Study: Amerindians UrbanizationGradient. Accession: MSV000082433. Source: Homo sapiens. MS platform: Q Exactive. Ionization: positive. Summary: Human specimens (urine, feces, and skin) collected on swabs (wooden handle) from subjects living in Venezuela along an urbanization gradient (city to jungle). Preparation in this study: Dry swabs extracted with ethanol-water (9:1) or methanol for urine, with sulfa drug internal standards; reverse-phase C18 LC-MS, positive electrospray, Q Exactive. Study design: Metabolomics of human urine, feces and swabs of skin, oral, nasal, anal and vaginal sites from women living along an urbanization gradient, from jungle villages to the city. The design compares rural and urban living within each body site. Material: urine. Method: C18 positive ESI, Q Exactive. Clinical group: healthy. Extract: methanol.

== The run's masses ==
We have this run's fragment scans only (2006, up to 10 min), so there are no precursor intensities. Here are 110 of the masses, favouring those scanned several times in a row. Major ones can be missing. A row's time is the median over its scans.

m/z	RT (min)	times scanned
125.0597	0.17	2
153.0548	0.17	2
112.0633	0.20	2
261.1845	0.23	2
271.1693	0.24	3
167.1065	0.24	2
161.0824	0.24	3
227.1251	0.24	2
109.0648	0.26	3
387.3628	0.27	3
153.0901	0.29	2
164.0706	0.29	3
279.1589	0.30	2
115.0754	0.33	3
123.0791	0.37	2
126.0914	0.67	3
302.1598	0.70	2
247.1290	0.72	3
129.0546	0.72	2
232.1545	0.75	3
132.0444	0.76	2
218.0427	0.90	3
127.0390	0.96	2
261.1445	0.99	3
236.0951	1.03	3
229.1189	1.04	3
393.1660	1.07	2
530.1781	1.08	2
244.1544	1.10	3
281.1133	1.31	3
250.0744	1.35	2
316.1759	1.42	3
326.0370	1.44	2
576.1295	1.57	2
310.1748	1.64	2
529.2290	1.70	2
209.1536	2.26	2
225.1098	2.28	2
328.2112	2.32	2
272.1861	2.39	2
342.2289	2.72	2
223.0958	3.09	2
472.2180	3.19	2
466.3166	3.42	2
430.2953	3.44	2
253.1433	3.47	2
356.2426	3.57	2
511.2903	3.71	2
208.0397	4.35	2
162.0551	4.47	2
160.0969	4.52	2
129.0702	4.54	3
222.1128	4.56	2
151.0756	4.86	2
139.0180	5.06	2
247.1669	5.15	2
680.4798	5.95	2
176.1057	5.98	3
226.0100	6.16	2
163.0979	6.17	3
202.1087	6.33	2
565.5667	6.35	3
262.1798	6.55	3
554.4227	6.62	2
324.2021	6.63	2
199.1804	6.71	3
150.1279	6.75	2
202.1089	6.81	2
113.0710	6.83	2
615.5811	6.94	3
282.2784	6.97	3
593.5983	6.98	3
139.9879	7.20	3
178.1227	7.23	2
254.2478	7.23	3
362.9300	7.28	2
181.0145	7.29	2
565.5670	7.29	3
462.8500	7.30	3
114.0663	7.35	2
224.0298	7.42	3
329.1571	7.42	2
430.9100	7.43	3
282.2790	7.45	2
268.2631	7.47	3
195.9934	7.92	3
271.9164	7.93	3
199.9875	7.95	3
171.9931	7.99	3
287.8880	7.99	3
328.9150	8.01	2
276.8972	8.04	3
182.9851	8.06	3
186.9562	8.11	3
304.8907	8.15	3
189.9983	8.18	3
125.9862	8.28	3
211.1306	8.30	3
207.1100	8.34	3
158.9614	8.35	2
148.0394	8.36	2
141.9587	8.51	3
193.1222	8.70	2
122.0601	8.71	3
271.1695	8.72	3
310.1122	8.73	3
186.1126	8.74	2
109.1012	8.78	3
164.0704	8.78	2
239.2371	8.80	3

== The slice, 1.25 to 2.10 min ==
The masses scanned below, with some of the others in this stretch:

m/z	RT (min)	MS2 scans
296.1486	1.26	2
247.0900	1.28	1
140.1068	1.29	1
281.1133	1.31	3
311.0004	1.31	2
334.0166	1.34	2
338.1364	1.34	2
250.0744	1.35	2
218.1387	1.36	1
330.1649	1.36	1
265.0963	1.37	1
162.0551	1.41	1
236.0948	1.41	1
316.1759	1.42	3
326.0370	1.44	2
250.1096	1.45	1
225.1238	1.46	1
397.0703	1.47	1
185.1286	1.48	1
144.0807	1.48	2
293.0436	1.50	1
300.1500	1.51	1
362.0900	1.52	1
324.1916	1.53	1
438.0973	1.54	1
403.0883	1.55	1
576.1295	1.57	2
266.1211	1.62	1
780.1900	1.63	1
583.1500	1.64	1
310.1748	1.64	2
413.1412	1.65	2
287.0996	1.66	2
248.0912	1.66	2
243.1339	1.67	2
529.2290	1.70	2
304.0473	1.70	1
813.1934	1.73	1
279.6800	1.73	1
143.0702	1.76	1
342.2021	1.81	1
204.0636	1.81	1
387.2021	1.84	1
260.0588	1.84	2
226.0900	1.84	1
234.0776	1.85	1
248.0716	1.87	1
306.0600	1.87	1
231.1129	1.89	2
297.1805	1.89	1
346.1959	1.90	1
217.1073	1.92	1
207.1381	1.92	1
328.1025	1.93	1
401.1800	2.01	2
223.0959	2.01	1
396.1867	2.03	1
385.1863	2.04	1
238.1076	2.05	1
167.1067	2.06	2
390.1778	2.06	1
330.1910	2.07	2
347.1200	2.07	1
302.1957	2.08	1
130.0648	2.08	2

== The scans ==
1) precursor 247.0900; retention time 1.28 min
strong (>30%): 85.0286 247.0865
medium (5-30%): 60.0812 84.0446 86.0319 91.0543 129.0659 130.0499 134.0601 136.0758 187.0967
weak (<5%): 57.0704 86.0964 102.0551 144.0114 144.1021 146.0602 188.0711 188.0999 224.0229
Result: Small ions: 91.0543 C7H7+, 84.0446 C4H6NO+, 60.0812 C3H10N+. Tentative formulas, best first: C10H13F2N2O3+, score 0.26. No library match.

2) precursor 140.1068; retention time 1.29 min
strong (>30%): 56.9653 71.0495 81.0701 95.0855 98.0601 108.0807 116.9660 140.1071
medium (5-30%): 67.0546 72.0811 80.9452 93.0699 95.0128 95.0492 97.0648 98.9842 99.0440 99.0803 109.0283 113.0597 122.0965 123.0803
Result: C8H14NO+; most likely C8H13NO as [M+H]+. No structure assigned.
Peak formulas, by exact mass:
- m/z 140.1071 precursor
- m/z 123.0803 C8H11O+ loss of NH3
- m/z 122.0965 C8H12N+ loss of H2O
- m/z 108.0807 C7H10N+ loss of CH4O
- m/z 99.0803 C6H11O+ loss of C2H3N
- m/z 98.0601 C5H8NO+ loss of C3H6
- m/z 97.0648 C6H9O+ loss of C2H5N
- m/z 95.0855 C7H11+ loss of CH3NO
- m/z 95.0492 C6H7O+ loss of C2H7N
- m/z 93.0699 C7H9+ loss of CH5NO
- m/z 81.0701 C6H9+ loss of C2H5NO
- m/z 72.0811 C4H10N+ loss of C4H4O
- m/z 71.0495 C4H7O+ loss of C4H7N
- m/z 67.0546 C5H7+ loss of C3H7NO

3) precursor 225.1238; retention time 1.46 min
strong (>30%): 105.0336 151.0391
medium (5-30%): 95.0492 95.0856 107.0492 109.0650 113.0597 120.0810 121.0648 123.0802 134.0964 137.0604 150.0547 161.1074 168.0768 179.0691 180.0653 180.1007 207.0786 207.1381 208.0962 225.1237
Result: Ion formula probably C11H17N2O3+. A better scan would help confirm this.
Peak formulas, by exact mass:
- m/z 225.1237 precursor
- m/z 208.0962 C11H14NO3+ loss of NH3
- m/z 180.0653 C9H10NO3+ loss of C2H7N
- m/z 161.1074 C10H13N2+ loss of CH2O2 + H2O
- m/z 151.0391 C8H7O3+ loss of C3H10N2
- m/z 150.0547 C8H8NO2+ loss of C3H9NO
- m/z 137.0604 C8H9O2+ loss of C3H8N2O
- m/z 134.0964 C9H12N+ loss of C2H5NO3
- m/z 123.0802 C8H11O+
- m/z 121.0648 C8H9O+
- m/z 120.0810 C8H10N+
- m/z 113.0597 C6H9O2+
- m/z 109.0650 C7H9O+
- m/z 107.0492 C7H7O+
- m/z 105.0336 C7H5O+
- m/z 95.0856 C7H11+
- m/z 95.0492 C6H7O+

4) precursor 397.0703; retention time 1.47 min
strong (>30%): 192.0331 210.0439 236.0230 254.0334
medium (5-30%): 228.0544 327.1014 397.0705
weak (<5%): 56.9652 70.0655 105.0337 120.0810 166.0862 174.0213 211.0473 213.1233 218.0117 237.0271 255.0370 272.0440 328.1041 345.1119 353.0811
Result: Tentative formulas, best first: C16H17N2O8S+, score 0.62. The first would be C16H16N2O8S as [M+H]+. Assuming C16H17N2O8S+: assigned product ions: 254.0334 C7H12NO7S+, 236.0230 C7H10NO6S+, 210.0439 C6H12NO5S+, 192.0331 C6H10NO4S+, 105.0337 C7H5O+. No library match.

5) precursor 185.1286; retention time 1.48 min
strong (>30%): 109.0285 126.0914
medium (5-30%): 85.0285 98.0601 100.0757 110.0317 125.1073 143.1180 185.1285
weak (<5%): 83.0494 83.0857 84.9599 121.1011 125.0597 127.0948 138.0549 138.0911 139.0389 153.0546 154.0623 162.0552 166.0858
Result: [M+H]+ of C9H16N2O2; best candidate, uncertain: N-[3-(2-oxopyrrolidin-1-yl)propyl]acetamide, CC(=O)NCCCN1CCCC1=O.
Peak formulas, by exact mass:
- m/z 185.1285 precursor
- m/z 143.1180 C7H15N2O+ loss of C2H2O
- m/z 126.0914 C7H12NO+ loss of C2H5NO
- m/z 125.1073 C7H13N2+ loss of C2H4O2
- m/z 100.0757 C5H10NO+ loss of C4H7NO
- m/z 98.0601 C5H8NO+ loss of C4H9NO
- m/z 85.0285 C4H5O2+
Structure candidates for C9H16N2O2 [M+H]+, most likely first:
- N-[3-(2-oxopyrrolidin-1-yl)propyl]acetamide, CC(=O)NCCCN1CCCC1=O: 0.53
- something else: 0.47

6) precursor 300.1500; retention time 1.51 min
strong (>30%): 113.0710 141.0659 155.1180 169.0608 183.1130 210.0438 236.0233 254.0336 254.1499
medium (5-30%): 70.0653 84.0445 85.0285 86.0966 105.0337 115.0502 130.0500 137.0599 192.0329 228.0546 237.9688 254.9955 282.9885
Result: Small ions: 141.0659 C6H9N2O2+, 115.0502 C4H7N2O2+, 113.0710 C5H9N2O+, 86.0966 C5H12N+, 85.0285 C4H5O2+, 84.0445 C4H6NO+, 70.0653 C4H8N+. No confident formula. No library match.

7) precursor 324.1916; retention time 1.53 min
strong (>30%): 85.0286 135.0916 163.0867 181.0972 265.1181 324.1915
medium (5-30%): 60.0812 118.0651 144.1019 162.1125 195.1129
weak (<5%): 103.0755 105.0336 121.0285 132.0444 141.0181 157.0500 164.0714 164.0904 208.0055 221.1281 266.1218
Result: Ion formula probably C16H26N3O4+.
Peak formulas, by exact mass:
- m/z 324.1915 precursor
- m/z 265.1181 C13H17N2O4+ loss of C3H9N
- m/z 195.1129 C10H15N2O2+
- m/z 181.0972 C9H13N2O2+
- m/z 163.0867 C9H11N2O+
- m/z 162.1125 C7H16NO3+
- m/z 144.1019 C7H14NO2+
- m/z 135.0916 C8H11N2+
- m/z 121.0285 C7H5O2+
- m/z 118.0651 C8H8N+
- m/z 85.0286 C4H5O2+
- m/z 60.0812 C3H10N+

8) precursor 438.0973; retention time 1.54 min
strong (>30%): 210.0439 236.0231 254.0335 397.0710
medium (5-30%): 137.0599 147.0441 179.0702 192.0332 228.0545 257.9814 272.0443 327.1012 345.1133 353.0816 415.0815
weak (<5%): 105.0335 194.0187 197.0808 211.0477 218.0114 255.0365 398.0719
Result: Tentative formulas, best first: C18H20N3O8S+, score 0.36. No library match.

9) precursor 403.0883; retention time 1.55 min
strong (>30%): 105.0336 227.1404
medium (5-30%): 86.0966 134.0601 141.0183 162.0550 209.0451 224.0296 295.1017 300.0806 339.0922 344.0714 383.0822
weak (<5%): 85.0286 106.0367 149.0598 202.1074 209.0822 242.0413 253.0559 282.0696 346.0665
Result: Mass differences fit HF to 383.0822. Small ions: 86.0966 C5H12N+. No confident formula. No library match.

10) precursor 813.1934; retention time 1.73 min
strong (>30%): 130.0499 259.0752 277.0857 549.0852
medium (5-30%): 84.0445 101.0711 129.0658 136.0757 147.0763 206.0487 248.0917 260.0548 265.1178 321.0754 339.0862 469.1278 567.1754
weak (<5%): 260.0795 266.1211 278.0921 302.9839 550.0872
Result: Small ions: 147.0763 C5H11N2O3+, 130.0499 C5H8NO3+, 129.0658 C5H9N2O2+, 101.0711 C4H9N2O+, 84.0445 C4H6NO+. No confident formula. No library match.

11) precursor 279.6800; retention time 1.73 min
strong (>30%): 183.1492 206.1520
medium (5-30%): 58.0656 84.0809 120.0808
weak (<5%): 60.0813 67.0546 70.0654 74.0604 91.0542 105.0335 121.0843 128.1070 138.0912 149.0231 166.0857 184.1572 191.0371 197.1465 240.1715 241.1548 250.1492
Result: Small ions: 58.0656 C3H8N+. No confident formula. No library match.

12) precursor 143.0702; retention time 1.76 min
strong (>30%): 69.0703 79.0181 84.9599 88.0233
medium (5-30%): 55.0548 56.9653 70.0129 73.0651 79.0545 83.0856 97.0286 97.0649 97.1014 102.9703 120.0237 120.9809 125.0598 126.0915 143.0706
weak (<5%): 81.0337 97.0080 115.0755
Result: C7H11O3+; most likely C7H10O3 as [M+H]+. No structure assigned.

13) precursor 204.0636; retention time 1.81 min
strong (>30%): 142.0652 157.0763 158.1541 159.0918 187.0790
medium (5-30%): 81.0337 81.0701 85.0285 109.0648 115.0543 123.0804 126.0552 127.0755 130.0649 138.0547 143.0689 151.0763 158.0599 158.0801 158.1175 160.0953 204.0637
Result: Ion formula C9H11NNaO3+; adduct and structure open. Another ion of the same compound would help confirm this. Much of the strong signal is not assigned to this ion.

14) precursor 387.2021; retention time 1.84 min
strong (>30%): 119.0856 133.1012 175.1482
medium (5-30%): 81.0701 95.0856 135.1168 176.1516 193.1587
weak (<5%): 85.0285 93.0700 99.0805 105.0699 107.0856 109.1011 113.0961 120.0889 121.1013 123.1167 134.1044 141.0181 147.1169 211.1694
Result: C19H31O8+; most likely C19H30O8 as [M+H]+. No structure assigned.
Peak formulas, by exact mass:
- m/z 193.1587 C13H21O+
- m/z 175.1482 C13H19+
- m/z 135.1168 C10H15+
- m/z 133.1012 C10H13+
- m/z 119.0856 C9H11+
- m/z 105.0699 C8H9+
- m/z 99.0805 C6H11O+
- m/z 95.0856 C7H11+
- m/z 81.0701 C6H9+

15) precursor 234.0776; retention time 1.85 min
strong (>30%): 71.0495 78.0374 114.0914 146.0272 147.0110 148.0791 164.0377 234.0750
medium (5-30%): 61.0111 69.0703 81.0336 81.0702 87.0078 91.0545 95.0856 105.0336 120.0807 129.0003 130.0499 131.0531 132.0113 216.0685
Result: Small ions: 130.0499 C5H8NO3+, 120.0807 C8H10N+, 95.0856 C7H11+, 91.0545 C7H7+, 87.0078 C3H3O3+, 81.0702 C6H9+, 71.0495 C4H7O+, 69.0703 C5H9+. No confident formula. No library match.

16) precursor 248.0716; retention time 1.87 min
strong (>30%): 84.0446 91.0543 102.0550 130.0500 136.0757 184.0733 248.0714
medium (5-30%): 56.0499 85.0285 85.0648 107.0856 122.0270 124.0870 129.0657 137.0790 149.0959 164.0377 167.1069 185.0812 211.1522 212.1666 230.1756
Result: Small ions: 130.0500 C5H8NO3+, 129.0657 C5H9N2O2+, 102.0550 C4H8NO2+, 91.0543 C7H7+, 85.0285 C4H5O2+, 84.0446 C4H6NO+, 56.0499 C3H6N+. No confident formula. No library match.

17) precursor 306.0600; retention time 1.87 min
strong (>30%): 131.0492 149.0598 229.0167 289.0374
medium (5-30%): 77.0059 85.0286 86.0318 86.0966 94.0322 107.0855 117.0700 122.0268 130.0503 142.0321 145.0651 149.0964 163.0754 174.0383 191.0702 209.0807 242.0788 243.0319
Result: Small ions: 130.0503 C5H8NO3+, 117.0700 C9H9+, 86.0966 C5H12N+, 85.0286 C4H5O2+. No confident formula. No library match.

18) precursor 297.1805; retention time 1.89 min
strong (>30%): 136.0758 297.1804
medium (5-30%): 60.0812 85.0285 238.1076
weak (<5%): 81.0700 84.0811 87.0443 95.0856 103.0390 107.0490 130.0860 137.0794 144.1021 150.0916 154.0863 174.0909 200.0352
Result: Ion formula C15H25N2O4+; adduct and structure open. A better scan would help confirm this.
Peak formulas, by exact mass:
- m/z 297.1804 precursor
- m/z 238.1076 C12H16NO4+ loss of C3H9N
- m/z 154.0863 C8H12NO2+
- m/z 136.0758 C8H10NO+
- m/z 85.0285 C4H5O2+
- m/z 60.0812 C3H10N+

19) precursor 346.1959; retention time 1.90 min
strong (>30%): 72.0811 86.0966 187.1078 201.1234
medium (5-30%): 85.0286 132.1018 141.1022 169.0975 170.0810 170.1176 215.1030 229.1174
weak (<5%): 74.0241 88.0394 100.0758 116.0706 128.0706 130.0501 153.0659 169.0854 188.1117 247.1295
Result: Tentatively Asp-Val-Leu, CC(C)CC(NC(=O)C(NC(=O)C(N)CC(=O)O)C(C)C)C(=O)O or a related isomer (C15H27N3O6, [M+H]+).
Peak formulas, by exact mass:
- m/z 229.1174 C10H17N2O4+
- m/z 215.1030 C9H15N2O4+
- m/z 201.1234 C9H17N2O3+
- m/z 187.1078 C8H15N2O3+
- m/z 170.1176 C9H16NO2+
- m/z 170.0810 C8H12NO3+
- m/z 169.0975 C8H13N2O2+
- m/z 153.0659 C7H9N2O2+
- m/z 141.1022 C7H13N2O+
- m/z 132.1018 C6H14NO2+
- m/z 116.0706 C5H10NO2+
- m/z 86.0966 C5H12N+
- m/z 85.0286 C4H5O2+
- m/z 72.0811 C4H10N+

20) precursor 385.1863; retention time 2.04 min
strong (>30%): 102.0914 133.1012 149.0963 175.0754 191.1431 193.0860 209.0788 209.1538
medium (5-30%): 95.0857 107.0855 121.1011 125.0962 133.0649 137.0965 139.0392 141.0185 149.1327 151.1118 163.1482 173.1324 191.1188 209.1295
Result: Ion formula probably C19H29O8+.
Peak formulas, by exact mass:
- m/z 209.1538 C13H21O2+
- m/z 193.0860 C11H13O3+
- m/z 191.1431 C13H19O+
- m/z 175.0754 C11H11O2+
- m/z 173.1324 C13H17+
- m/z 163.1482 C12H19+
- m/z 151.1118 C10H15O+
- m/z 149.1327 C11H17+
- m/z 149.0963 C10H13O+
- m/z 141.0185 C6H5O4+
- m/z 139.0392 C7H7O3+
- m/z 137.0965 C9H13O+
- m/z 133.1012 C10H13+
- m/z 133.0649 C9H9O+
- m/z 125.0962 C8H13O+
- m/z 121.1011 C9H13+
- m/z 107.0855 C8H11+
- m/z 95.0857 C7H11+

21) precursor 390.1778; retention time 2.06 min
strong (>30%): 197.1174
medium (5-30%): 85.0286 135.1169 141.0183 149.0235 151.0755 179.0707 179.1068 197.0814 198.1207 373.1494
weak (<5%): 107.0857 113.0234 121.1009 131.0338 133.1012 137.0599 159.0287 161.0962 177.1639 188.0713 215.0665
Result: C17H28NO9+; most likely C17H24O9 as [M+NH4]+. No structure assigned.
Peak formulas, by exact mass:
- m/z 373.1494 C17H25O9+ loss of NH3
- m/z 197.1174 C11H17O3+
- m/z 197.0814 C10H13O4+
- m/z 179.1068 C11H15O2+
- m/z 179.0707 C10H11O3+
- m/z 177.1639 C13H21+
- m/z 151.0755 C9H11O2+
- m/z 149.0235 C8H5O3+
- m/z 141.0183 C6H5O4+
- m/z 135.1169 C10H15+
- m/z 107.0857 C8H11+
- m/z 85.0286 C4H5O2+

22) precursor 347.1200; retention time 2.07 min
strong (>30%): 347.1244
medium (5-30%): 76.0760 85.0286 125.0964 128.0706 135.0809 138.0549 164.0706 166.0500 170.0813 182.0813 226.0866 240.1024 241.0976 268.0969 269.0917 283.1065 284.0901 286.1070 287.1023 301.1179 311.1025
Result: Small ions: 135.0809 C9H11O+, 125.0964 C8H13O+, 85.0286 C4H5O2+, 76.0760 C3H10NO+. No confident formula. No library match.

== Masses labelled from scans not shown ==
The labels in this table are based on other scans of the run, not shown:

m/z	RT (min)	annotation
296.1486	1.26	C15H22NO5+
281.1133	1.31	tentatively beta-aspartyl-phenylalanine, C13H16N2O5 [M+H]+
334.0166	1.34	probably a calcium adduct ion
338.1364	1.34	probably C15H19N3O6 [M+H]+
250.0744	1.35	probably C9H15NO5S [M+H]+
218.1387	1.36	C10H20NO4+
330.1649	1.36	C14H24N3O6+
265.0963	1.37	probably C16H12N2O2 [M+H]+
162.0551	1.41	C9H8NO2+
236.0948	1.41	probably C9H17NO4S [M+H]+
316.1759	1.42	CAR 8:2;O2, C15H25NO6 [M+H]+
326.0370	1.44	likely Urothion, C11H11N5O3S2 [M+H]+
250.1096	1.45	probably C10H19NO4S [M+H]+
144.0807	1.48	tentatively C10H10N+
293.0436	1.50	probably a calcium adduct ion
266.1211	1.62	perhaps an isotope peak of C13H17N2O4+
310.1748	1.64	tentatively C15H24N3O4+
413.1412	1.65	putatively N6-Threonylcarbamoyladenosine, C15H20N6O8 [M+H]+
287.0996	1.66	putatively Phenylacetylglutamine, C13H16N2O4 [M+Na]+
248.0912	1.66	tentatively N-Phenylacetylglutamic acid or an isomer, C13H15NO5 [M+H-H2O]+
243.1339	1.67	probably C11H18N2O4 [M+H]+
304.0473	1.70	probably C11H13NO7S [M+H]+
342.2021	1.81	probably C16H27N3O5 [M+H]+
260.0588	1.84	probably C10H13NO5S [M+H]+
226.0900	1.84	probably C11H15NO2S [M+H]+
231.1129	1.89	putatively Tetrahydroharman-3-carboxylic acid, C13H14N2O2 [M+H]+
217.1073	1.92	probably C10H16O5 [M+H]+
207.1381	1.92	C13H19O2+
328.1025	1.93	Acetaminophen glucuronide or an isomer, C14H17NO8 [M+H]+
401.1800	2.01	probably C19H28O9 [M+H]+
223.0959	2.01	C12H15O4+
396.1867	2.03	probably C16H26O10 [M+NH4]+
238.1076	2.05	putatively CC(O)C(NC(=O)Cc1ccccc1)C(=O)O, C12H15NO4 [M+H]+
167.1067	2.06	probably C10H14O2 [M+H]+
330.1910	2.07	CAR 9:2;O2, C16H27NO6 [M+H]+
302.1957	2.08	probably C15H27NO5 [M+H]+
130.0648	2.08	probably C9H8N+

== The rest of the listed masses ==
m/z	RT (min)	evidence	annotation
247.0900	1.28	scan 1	unknown
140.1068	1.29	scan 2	probably C8H13NO [M+H]+
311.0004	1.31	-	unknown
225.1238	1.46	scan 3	tentatively C11H17N2O3+
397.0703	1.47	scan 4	unknown
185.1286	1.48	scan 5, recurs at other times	tentatively N-[3-(2-oxopyrrolidin-1-yl)propyl]acetamide, C9H16N2O2 [M+H]+ (perhaps background, or a peak's tail)
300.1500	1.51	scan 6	unknown
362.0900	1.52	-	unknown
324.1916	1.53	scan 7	tentatively C16H26N3O4+
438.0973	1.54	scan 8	unknown
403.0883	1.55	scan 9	unknown
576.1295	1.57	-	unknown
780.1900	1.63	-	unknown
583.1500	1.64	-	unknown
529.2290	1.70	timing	probably [2M+H]+ of the molecule that gives 287.0996 (putatively Phenylacetylglutamine)
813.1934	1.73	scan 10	unknown
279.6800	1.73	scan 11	unknown
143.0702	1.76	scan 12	probably C7H10O3 [M+H]+
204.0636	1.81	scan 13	probably C9H11NNaO3+ (the spectrum may be mixed)
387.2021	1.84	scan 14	probably C19H30O8 [M+H]+
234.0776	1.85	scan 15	unknown
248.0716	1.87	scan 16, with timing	probably [M+Na]+ of the molecule that gives 226.0900 (C11H15NO2S)
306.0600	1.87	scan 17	unknown
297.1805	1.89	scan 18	probably C15H25N2O4+
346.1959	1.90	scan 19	tentatively Asp-Val-Leu or an isomer, C15H27N3O6 [M+H]+
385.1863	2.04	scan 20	tentatively C19H29O8+
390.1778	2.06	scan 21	probably C17H24O9 [M+NH4]+
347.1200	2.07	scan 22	unknown

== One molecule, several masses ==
- At 1.66 min, 2 masses probably come from one molecule, putatively Phenylacetylglutamine (C13H16N2O4): 287.0996 [M+Na]+ and 529.2290 [2M+H]+.
- At 1.84 min, 2 masses probably come from one molecule, C11H15NO2S: 226.0900 [M+H]+ and 248.0716 [M+Na]+.